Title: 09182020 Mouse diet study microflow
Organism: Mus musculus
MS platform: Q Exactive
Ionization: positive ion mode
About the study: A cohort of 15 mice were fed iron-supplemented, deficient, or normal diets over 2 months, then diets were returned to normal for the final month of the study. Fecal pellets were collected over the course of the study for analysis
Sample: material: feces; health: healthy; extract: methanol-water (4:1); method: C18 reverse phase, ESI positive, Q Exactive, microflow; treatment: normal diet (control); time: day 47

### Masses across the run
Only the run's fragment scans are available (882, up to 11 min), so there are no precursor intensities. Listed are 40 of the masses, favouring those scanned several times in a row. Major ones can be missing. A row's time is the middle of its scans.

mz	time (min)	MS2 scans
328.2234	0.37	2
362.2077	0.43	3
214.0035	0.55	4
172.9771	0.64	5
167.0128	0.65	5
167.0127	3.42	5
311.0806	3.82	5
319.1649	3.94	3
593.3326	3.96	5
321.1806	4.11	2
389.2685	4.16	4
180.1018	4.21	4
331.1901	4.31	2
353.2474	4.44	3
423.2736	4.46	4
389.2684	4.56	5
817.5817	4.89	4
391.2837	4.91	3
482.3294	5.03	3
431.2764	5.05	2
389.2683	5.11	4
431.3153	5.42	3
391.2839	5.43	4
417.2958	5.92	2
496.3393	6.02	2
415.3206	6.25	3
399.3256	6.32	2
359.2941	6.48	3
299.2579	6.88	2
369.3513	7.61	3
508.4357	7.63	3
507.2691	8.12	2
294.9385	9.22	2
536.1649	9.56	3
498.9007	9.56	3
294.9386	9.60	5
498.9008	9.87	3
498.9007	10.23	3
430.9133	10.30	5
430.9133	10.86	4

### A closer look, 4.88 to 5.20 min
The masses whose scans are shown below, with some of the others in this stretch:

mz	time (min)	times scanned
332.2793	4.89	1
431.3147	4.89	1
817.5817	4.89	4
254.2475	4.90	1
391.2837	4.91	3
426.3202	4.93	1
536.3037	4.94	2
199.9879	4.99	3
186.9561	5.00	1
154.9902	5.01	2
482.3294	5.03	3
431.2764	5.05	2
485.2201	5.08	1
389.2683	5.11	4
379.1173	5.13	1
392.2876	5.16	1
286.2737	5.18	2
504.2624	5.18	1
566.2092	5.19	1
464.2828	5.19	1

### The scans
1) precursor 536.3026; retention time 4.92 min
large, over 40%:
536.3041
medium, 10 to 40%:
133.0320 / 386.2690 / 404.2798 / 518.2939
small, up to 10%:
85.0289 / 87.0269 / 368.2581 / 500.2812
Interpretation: Neutral losses: H2O to 518.2939. Tentative formulas, best first: C29H46NO6S+ 0.78.

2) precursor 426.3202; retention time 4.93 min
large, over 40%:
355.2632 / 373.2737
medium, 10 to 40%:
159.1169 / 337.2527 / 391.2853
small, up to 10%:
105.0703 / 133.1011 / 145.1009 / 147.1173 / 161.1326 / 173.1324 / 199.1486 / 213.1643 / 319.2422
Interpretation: [M+NH4]+ of C24H40O5, probably Muricholic acid, CC(CCC(=O)O)C1CCC2C3C(O)C(O)C4CC(O)CCC4(C)C3CCC12C. (p = 0.72). Likely class: Steroids and steroid derivatives.
Candidates for C24H40O5 [M+NH4]+, with the chance of each:
Muricholic acid, CC(CCC(=O)O)C1CCC2C3C(O)C(O)C4CC(O)CCC4(C)C3CCC12C: 0.72
CC(CCC(=O)O)C1CCC2C3C(O)CC4CC(O)CCC4(C)C3C(O)CC12C: 0.05
other: 0.23

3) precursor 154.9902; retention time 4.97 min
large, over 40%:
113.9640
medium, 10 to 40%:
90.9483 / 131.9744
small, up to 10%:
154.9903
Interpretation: Probably not a sample metabolite as such: iron adduct ion, FeC4H7N2O+. A better scan would help confirm this. (p = 0.90)

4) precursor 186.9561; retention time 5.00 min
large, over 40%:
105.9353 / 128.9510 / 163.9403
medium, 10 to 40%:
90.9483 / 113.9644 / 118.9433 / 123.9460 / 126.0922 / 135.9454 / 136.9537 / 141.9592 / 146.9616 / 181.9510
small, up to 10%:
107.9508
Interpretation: Likely inorganic or metal-containing ion. (p = 0.80)

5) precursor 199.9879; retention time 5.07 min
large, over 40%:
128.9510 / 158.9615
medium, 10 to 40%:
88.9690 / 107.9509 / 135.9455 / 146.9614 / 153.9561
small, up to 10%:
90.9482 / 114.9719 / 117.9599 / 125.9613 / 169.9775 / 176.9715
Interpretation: Likely inorganic or metal-containing ion. (p = 0.80)

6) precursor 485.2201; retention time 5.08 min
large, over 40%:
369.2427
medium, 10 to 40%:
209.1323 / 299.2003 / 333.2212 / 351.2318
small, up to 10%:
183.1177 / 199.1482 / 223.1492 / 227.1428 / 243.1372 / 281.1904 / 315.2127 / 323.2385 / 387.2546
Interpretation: Best ion formula, uncertain: C24H37O8S+.

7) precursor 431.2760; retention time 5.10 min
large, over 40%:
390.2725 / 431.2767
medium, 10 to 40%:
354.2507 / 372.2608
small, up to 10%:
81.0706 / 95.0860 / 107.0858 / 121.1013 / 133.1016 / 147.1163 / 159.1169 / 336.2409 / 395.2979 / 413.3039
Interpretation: Ion C24H40NaO5+, likely [M+Na]+ of C24H40O5; structure open.

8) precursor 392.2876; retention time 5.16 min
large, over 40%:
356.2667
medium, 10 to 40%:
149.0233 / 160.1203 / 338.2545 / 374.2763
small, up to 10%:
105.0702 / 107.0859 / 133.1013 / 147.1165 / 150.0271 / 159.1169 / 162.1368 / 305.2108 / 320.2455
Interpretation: Neutral losses: 2 H2O to 356.2667. Ion formula C24H39O4+; adduct and structure open. What was isolated is the M+1 isotope of that ion.

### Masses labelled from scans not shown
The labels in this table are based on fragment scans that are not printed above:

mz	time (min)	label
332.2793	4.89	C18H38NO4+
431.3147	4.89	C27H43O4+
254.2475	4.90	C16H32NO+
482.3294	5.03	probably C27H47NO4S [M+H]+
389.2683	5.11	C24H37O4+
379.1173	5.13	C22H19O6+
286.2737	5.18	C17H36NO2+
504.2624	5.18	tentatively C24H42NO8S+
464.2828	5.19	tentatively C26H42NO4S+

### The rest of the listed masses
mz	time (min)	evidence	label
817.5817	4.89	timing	probably [2M+H]+ of the molecule that gives 426.3202 (likely Muricholic acid)
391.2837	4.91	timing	probably [M+H-H2O]+ of the molecule that gives 426.3202 (likely Muricholic acid)
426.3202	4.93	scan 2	likely Muricholic acid, C24H40O5 [M+NH4]+
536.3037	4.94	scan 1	unassigned
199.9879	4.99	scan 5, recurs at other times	probably an inorganic or metal-containing ion (perhaps background, or a peak's tail)
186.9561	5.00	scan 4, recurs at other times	probably an inorganic or metal-containing ion (perhaps background, or a peak's tail)
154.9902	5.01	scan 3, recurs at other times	probably an iron adduct ion (perhaps background, or a peak's tail)
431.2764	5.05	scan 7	probably C24H40O5 [M+Na]+
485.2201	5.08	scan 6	tentatively C24H37O8S+
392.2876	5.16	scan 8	perhaps an isotope peak of C24H39O4+
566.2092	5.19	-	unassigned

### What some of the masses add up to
- At 4.93 min, 3 masses probably come from one molecule, likely Muricholic acid (C24H40O5): 426.3202 [M+NH4]+, 391.2837 [M+H-H2O]+ and 817.5817 [2M+H]+.